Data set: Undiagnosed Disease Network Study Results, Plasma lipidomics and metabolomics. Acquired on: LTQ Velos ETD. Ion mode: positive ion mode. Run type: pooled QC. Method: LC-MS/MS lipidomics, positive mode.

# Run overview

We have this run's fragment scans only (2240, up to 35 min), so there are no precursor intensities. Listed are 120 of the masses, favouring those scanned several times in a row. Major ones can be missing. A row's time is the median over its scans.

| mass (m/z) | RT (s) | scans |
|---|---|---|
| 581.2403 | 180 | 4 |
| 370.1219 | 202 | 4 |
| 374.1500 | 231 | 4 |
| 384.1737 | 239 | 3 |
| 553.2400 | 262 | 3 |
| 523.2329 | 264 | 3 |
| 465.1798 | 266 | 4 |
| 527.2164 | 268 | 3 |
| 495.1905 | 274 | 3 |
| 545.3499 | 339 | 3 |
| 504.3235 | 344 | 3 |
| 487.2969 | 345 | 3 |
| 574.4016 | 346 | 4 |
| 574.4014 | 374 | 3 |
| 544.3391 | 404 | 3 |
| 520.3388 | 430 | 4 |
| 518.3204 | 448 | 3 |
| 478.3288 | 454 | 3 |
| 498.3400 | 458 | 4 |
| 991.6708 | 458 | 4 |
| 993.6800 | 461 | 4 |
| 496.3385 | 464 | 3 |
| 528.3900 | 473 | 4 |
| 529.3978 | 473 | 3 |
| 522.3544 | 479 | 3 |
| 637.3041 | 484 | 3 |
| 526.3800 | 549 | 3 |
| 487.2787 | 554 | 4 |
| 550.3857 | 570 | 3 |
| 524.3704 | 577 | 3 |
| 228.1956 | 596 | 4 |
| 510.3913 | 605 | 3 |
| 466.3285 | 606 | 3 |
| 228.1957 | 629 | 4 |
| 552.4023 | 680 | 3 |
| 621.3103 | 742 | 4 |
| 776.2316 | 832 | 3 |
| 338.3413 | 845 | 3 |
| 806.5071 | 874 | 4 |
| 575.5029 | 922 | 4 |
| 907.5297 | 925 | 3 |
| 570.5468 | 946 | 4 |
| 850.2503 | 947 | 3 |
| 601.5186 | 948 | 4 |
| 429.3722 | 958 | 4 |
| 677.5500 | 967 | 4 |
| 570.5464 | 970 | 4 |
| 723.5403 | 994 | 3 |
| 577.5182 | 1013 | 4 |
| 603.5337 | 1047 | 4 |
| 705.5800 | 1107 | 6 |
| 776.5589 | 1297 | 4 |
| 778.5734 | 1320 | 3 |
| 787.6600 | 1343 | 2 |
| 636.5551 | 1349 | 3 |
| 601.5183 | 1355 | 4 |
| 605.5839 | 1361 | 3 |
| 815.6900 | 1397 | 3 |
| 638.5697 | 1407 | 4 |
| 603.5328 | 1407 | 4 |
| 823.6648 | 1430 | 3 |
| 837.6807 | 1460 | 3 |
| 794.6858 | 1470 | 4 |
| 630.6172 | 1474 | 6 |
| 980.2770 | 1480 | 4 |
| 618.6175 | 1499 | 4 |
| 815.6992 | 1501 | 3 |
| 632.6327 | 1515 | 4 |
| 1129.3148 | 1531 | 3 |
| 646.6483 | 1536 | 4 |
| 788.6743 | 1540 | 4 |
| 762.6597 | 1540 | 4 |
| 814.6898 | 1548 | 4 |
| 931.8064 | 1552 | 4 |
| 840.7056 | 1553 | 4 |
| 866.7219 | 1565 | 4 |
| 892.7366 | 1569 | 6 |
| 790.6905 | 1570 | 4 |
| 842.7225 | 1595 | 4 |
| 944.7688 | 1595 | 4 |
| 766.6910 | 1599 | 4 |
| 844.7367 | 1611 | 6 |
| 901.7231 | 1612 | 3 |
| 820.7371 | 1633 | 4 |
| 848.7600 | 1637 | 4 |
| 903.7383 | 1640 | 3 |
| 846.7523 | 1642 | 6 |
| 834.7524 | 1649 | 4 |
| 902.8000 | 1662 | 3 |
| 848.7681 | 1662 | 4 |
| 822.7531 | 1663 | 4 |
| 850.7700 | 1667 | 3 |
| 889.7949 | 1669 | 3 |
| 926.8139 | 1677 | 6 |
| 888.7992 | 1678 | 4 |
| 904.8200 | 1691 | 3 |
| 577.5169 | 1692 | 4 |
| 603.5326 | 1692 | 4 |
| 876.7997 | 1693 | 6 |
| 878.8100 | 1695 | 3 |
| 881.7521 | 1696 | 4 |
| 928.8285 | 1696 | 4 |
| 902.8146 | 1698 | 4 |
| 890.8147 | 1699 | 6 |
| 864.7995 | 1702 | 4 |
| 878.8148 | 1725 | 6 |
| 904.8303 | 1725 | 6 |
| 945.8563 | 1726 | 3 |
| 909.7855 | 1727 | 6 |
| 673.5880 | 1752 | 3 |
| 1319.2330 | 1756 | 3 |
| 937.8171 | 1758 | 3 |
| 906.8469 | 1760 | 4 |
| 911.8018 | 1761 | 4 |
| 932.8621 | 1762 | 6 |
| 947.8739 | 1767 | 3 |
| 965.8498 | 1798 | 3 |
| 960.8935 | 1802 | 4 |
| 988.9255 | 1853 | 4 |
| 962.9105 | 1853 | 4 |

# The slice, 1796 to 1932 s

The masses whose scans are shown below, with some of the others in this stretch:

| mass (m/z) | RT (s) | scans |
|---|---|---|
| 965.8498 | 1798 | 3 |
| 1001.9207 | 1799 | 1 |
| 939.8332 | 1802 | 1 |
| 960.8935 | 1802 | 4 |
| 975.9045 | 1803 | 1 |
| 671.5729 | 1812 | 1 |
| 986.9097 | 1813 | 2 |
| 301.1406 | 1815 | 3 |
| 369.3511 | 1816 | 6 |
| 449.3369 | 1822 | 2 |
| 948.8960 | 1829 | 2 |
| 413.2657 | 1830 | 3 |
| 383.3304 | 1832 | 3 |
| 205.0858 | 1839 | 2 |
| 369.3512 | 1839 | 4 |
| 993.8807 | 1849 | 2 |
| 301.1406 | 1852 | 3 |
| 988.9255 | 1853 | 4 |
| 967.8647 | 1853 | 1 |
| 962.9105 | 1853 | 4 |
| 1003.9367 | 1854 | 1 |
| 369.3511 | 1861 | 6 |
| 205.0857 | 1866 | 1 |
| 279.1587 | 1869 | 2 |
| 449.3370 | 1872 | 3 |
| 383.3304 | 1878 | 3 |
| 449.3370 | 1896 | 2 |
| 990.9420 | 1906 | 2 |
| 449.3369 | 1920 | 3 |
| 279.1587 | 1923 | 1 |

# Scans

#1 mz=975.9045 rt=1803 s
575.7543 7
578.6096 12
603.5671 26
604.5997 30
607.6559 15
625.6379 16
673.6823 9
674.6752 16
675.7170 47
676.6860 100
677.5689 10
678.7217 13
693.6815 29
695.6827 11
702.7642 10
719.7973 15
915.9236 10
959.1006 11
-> Ion formula probably C61H119N2O6+. Another ion of the same compound would help confirm this.
Assigned peaks:
  719.7973 C50H103O+
  677.5689 C42H77O6+
  625.6379 C43H81N2+
  604.5997 C40H78NO2+
  603.5671 C35H75N2O5+

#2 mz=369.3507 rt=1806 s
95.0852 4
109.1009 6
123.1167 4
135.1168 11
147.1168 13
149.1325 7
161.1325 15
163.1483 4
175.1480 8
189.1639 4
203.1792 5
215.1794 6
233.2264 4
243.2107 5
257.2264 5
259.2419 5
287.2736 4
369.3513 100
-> Ion formula C27H45+; adduct and structure open. Class: Steroids and steroid derivatives.
Assigned peaks:
  369.3513 precursor
  287.2736 C21H35+
  259.2419 C19H31+
  257.2264 C19H29+
  243.2107 C18H27+
  233.2264 C17H29+
  215.1794 C16H23+
  203.1792 C15H23+
  189.1639 C14H21+
  175.1480 C13H19+
  163.1483 C12H19+
  161.1325 C12H17+
  149.1325 C11H17+
  147.1168 C11H15+
  135.1168 C10H15+
  123.1167 C9H15+
  109.1009 C8H13+
  95.0852 C7H11+

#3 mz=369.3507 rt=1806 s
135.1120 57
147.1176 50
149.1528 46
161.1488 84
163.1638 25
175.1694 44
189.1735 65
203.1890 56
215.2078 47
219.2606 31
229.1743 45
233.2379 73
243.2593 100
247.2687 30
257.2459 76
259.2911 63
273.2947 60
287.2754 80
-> Ion formula probably C27H45+. A better scan would help confirm this. Much of the strong signal is not assigned to this ion.

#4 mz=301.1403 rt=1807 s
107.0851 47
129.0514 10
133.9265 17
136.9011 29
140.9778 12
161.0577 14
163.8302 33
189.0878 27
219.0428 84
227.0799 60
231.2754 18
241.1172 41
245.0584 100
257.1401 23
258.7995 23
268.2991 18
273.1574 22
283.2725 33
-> Ion formula probably C16H22NaO4+.

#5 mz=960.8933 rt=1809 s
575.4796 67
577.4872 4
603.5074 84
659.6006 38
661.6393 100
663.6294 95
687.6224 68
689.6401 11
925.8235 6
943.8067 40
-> Level 3: TG 58:2 | C61H114O6 | [M+NH4]+. Sum composition; the individual chains are not resolved.
Assigned peaks:
  663.6294 C43H83O4+

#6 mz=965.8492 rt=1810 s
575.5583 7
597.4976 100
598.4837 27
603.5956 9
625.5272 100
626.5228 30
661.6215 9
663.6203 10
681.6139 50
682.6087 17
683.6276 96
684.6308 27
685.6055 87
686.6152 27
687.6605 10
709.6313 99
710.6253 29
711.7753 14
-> Appears at about the same time as scan 5, and together they fit one molecule, C61H114O6, as [M+NH4]+ there and [M+Na]+ here. Without that clue: Ion formula probably C63H113O6+. A better scan would help confirm this.

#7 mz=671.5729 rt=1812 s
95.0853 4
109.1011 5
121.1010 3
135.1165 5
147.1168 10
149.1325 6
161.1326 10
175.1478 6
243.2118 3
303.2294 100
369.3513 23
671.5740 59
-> Tentatively the lipid CE 18:2 (C45H76O2, [M+Na]+).
Assigned peaks:
  671.5740 precursor
  369.3513 C27H45+
  303.2294 C18H32NaO2+
  175.1478 C13H19+
  161.1326 C12H17+
  149.1325 C11H17+
  147.1168 C11H15+
  135.1165 C10H15+
  109.1011 C8H13+
  95.0853 C7H11+

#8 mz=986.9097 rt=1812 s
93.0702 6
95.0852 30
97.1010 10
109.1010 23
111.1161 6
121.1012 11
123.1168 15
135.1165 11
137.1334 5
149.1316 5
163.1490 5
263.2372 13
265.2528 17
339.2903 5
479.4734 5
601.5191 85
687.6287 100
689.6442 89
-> [M+NH4]+ of TG 60:3, C63H116O6 (rule-based lipid annotation). Only the total of carbons and double bonds is known.
Assigned peaks:
  689.6442 C45H85O4+
  687.6287 C45H83O4+
  601.5191 C39H69O4+
  339.2903 C21H39O3+
  265.2528 C18H33O+
  263.2372 C18H31O+
  163.1490 C12H19+
  149.1316 C11H17+
  135.1165 C10H15+
  123.1168 C9H15+
  121.1012 C9H13+
  111.1161 C8H15+
  109.1010 C8H13+
  97.1010 C7H13+
  95.0852 C7H11+
  93.0702 C7H9+

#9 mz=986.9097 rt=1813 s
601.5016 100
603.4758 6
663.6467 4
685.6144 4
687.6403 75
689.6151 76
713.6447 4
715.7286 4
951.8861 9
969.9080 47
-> Ion formula probably C63H120NO6+.

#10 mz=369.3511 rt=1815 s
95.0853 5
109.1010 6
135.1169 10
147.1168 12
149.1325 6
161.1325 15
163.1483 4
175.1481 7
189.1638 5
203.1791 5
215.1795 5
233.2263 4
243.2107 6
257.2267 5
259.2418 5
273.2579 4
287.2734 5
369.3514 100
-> Ion formula C27H45+; adduct and structure open. Class: Steroids and steroid derivatives.
Assigned peaks:
  369.3514 precursor
  287.2734 C21H35+
  273.2579 C20H33+
  259.2418 C19H31+
  257.2267 C19H29+
  243.2107 C18H27+
  233.2263 C17H29+
  215.1795 C16H23+
  203.1791 C15H23+
  189.1638 C14H21+
  175.1481 C13H19+
  163.1483 C12H19+
  161.1325 C12H17+
  149.1325 C11H17+
  147.1168 C11H15+
  135.1169 C10H15+
  109.1010 C8H13+
  95.0853 C7H11+

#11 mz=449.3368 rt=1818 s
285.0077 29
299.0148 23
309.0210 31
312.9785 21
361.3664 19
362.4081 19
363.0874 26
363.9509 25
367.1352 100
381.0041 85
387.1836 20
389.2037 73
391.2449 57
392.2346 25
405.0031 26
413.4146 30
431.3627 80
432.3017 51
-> Ion formula probably C26H45N2O4+. A better scan would help confirm this. Much of the strong signal is not assigned to this ion.

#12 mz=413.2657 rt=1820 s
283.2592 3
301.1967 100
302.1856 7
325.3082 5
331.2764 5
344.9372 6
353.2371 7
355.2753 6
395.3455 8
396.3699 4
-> Ion formula probably C24H38NaO4+. A better scan would help confirm this.

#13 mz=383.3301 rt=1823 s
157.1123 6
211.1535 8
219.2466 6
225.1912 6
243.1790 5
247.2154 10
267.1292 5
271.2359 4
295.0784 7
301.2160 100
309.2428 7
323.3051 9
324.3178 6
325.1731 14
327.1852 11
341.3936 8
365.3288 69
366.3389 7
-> Ion formula probably C27H43O+. A better scan would help confirm this. Much of the strong signal is not assigned to this ion.

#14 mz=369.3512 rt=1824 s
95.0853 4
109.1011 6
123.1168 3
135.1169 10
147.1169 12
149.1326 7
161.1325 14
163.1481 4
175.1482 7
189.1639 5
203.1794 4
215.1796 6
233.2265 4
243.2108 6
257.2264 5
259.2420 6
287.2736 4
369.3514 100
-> Ion formula C27H45+; adduct and structure open. Class: Steroids and steroid derivatives.
Assigned peaks:
  369.3514 precursor
  287.2736 C21H35+
  259.2420 C19H31+
  257.2264 C19H29+
  243.2108 C18H27+
  233.2265 C17H29+
  215.1796 C16H23+
  203.1794 C15H23+
  189.1639 C14H21+
  175.1482 C13H19+
  163.1481 C12H19+
  161.1325 C12H17+
  149.1326 C11H17+
  147.1169 C11H15+
  135.1169 C10H15+
  123.1168 C9H15+
  109.1011 C8H13+
  95.0853 C7H11+

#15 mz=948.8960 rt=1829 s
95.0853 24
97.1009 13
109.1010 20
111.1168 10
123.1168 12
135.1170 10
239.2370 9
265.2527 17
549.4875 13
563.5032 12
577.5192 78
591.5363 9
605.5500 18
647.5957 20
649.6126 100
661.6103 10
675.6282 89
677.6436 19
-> Level 3: TG 57:1 | C60H114O6 | [M+NH4]+.
Assigned peaks:
  677.6436 C44H85O4+
  675.6282 C44H83O4+
  661.6103 C43H81O4+
  649.6126 C42H81O4+
  647.5957 C42H79O4+
  605.5500 C39H73O4+
  591.5363 C38H71O4+
  577.5192 C37H69O4+
  563.5032 C36H67O4+
  549.4875 C35H65O4+
  265.2527 C18H33O+
  239.2370 C16H31O+
  135.1170 C10H15+
  123.1168 C9H15+
  111.1168 C8H15+
  109.1010 C8H13+
  97.1009 C7H13+
  95.0853 C7H11+

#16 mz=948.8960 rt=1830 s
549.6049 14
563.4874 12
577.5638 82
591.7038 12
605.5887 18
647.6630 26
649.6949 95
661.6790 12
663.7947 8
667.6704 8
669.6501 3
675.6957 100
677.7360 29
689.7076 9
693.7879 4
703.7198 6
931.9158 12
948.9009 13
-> Ion formula C60H118NO6+; adduct and structure open. A better scan would help confirm this.

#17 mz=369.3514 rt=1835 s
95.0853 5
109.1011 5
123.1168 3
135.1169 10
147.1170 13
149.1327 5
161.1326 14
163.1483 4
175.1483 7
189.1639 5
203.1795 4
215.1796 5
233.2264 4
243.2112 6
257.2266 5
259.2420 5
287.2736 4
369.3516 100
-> Ion formula C27H45+; adduct and structure open. Class: Steroids and steroid derivatives.
Assigned peaks:
  369.3516 precursor
  287.2736 C21H35+
  259.2420 C19H31+
  257.2266 C19H29+
  243.2112 C18H27+
  233.2264 C17H29+
  215.1796 C16H23+
  203.1795 C15H23+
  189.1639 C14H21+
  175.1483 C13H19+
  163.1483 C12H19+
  161.1326 C12H17+
  149.1327 C11H17+
  147.1170 C11H15+
  135.1169 C10H15+
  123.1168 C9H15+
  109.1011 C8H13+
  95.0853 C7H11+

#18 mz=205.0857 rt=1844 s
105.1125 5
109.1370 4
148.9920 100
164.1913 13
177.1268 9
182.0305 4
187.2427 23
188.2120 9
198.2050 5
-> Ion formula probably C12H13O3+. A better scan would help confirm this. Much of the strong signal is not assigned to this ion.

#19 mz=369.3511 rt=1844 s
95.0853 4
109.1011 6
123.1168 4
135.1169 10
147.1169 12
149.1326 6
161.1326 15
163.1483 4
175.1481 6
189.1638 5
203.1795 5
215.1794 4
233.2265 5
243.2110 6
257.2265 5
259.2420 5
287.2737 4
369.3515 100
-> Ion formula C27H45+; adduct and structure open. Class: Steroids and steroid derivatives.
Assigned peaks:
  369.3515 precursor
  287.2737 C21H35+
  259.2420 C19H31+
  257.2265 C19H29+
  243.2110 C18H27+
  233.2265 C17H29+
  215.1794 C16H23+
  203.1795 C15H23+
  189.1638 C14H21+
  175.1481 C13H19+
  163.1483 C12H19+
  161.1326 C12H17+
  149.1326 C11H17+
  147.1169 C11H15+
  135.1169 C10H15+
  123.1168 C9H15+
  109.1011 C8H13+
  95.0853 C7H11+

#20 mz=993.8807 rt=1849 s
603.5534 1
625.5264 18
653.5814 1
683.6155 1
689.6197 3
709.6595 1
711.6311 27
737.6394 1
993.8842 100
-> Ion formula probably C63H118NaO6+.
Assigned peaks:
  993.8842 precursor
  711.6311 C47H83O4+
  689.6197 C46H82NaO2+
  603.5534 C36H75O6+

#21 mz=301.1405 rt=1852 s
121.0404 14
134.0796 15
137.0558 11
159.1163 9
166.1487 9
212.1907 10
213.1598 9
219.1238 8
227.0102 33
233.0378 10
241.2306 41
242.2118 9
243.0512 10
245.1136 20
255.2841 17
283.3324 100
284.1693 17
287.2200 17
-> Ion formula probably C16H22NaO4+. A better scan would help confirm this.

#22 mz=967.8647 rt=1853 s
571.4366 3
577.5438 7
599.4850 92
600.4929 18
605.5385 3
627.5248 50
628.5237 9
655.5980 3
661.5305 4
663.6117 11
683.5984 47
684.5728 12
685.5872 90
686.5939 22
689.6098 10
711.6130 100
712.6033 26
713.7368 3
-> Ion formula probably C63H115O6+. A better scan would help confirm this.

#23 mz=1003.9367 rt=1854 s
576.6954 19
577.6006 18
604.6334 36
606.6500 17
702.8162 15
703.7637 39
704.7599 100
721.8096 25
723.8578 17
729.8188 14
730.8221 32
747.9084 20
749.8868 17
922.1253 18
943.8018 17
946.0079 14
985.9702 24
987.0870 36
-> Ion formula probably C63H123N2O6+. Another ion of the same compound would help confirm this.

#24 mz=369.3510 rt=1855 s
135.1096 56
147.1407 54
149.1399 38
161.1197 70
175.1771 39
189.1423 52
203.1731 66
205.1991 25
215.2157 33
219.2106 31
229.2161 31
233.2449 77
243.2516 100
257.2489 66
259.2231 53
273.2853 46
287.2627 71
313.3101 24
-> Ion formula C27H45+; adduct and structure open. A better scan would help confirm this. Much of the strong signal is not assigned to this ion.

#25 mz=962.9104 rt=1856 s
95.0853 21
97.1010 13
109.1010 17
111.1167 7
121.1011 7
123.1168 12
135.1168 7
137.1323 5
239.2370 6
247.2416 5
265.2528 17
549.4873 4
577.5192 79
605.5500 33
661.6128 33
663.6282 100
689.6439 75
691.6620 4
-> triacylglycerol; TG 58:1; C61H116O6; [M+NH4]+.
Assigned peaks:
  691.6620 C45H87O4+
  689.6439 C45H85O4+
  663.6282 C43H83O4+
  661.6128 C43H81O4+
  605.5500 C39H73O4+
  577.5192 C37H69O4+
  549.4873 C35H65O4+
  265.2528 C18H33O+
  247.2416 C18H31+
  239.2370 C16H31O+
  137.1323 C10H17+
  135.1168 C10H15+
  123.1168 C9H15+
  121.1011 C9H13+
  111.1167 C8H15+
  109.1010 C8H13+
  97.1010 C7H13+
  95.0853 C7H11+

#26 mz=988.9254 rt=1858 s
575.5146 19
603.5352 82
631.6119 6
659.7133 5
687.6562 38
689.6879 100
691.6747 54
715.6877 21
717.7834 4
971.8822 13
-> Ion formula C63H122NO6+; adduct and structure open. A better scan would help confirm this.

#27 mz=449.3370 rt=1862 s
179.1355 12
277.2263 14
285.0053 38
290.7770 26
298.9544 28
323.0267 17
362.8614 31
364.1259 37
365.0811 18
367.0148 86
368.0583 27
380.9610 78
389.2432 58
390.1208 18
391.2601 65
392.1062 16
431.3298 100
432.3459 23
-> Ion formula probably C26H45N2O4+. Much of the strong signal is not assigned to this ion.

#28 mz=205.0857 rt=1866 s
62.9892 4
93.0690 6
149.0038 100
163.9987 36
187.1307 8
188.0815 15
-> Ion formula probably C12H13O3+. A better scan would help confirm this. Much of the strong signal is not assigned to this ion.

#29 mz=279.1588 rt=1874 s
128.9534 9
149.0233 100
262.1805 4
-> C16H23O4+; most likely C16H22O4 as [M+H]+. No structure assigned. Class: Benzene and substituted derivatives.
Assigned peaks:
  149.0233 C8H5O3+

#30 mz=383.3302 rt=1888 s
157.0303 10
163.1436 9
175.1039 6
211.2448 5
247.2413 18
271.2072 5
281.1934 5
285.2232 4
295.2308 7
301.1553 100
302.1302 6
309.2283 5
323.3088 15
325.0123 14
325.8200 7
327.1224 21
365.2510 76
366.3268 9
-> Losses from the precursor: C2H4O2 to 323.3088. By mass alone: 163.1436 C7H19N2O2+.

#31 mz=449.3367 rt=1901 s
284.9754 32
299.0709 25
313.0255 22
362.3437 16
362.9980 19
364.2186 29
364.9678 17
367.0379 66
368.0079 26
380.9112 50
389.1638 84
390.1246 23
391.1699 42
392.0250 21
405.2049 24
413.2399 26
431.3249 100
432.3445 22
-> Ion formula probably C26H45N2O4+. Much of the strong signal is not assigned to this ion.

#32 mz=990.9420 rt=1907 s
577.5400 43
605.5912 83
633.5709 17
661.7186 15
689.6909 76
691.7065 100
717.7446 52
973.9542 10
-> Ion formula C63H124NO6+; adduct and structure open. A better scan would help confirm this.

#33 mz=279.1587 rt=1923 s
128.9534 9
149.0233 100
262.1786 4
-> C16H23O4+; most likely C16H22O4 as [M+H]+. No structure assigned. Class: Benzene and substituted derivatives.
Assigned peaks:
  149.0233 C8H5O3+

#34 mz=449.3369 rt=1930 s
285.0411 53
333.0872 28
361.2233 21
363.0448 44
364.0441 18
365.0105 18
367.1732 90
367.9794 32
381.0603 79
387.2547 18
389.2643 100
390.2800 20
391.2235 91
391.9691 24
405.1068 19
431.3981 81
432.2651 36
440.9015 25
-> Ion formula probably C26H45N2O4+. A better scan would help confirm this. Much of the strong signal is not assigned to this ion.

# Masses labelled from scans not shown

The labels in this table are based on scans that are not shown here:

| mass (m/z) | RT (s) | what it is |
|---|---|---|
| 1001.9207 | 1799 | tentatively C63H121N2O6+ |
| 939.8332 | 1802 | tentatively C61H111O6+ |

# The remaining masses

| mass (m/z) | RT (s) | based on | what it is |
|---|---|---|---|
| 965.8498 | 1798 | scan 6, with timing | tentatively C63H113O6+, though it may just be [M+Na]+ of the molecule that gives 960.8935 (TG 58:2) |
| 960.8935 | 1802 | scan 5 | TG 58:2, C61H114O6 [M+NH4]+ |
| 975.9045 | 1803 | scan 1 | tentatively C61H119N2O6+ |
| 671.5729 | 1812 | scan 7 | tentatively CE 18:2, C45H76O2 [M+Na]+ |
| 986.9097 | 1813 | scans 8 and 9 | TG 60:3, C63H116O6 [M+NH4]+ |
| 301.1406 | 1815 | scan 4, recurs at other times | tentatively C16H22NaO4+ (perhaps background, or a peak's tail) |
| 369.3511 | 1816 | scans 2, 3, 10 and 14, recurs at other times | C27H45+ (perhaps background, or a peak's tail) |
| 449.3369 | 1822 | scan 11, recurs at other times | tentatively C26H45N2O4+ (the spectrum may be mixed) (perhaps background, or a peak's tail) |
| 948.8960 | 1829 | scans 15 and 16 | TG 57:1, C60H114O6 [M+NH4]+ |
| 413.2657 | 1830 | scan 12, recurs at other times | tentatively C24H38NaO4+ (perhaps background, or a peak's tail) |
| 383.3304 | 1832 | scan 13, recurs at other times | tentatively C27H43O+ (the spectrum may be mixed) (perhaps background, or a peak's tail) |
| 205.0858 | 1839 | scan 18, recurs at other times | tentatively C12H13O3+ (the spectrum may be mixed) (perhaps background, or a peak's tail) |
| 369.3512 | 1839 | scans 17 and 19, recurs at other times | C27H45+ (perhaps background, or a peak's tail) |
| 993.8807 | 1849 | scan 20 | tentatively C63H118NaO6+ |
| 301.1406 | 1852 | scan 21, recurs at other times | tentatively C16H22NaO4+ (perhaps background, or a peak's tail) |
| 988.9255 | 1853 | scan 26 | probably C63H122NO6+ |
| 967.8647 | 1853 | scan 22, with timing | tentatively C63H115O6+, though it may just be [M+Na]+ of the molecule that gives 962.9105 (TG 58:1) |
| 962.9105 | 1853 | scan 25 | TG 58:1, C61H116O6 [M+NH4]+ |
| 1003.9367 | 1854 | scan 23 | tentatively C63H123N2O6+ |
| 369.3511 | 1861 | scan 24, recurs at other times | probably C27H45+ (the spectrum may be mixed) (perhaps background, or a peak's tail) |
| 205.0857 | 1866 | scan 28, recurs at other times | tentatively C12H13O3+ (the spectrum may be mixed) (perhaps background, or a peak's tail) |
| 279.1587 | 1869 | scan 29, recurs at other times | probably C16H22O4 [M+H]+ (perhaps background, or a peak's tail) |
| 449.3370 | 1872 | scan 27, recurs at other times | tentatively C26H45N2O4+ (the spectrum may be mixed) (perhaps background, or a peak's tail) |
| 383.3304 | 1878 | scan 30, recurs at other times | no label (perhaps background, or a peak's tail) |
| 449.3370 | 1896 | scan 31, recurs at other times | tentatively C26H45N2O4+ (the spectrum may be mixed) (perhaps background, or a peak's tail) |
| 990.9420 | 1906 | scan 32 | probably C63H124NO6+ |
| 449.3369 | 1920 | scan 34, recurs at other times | tentatively C26H45N2O4+ (the spectrum may be mixed) (perhaps background, or a peak's tail) |
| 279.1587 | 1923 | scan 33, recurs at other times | probably C16H22O4 [M+H]+ (perhaps background, or a peak's tail) |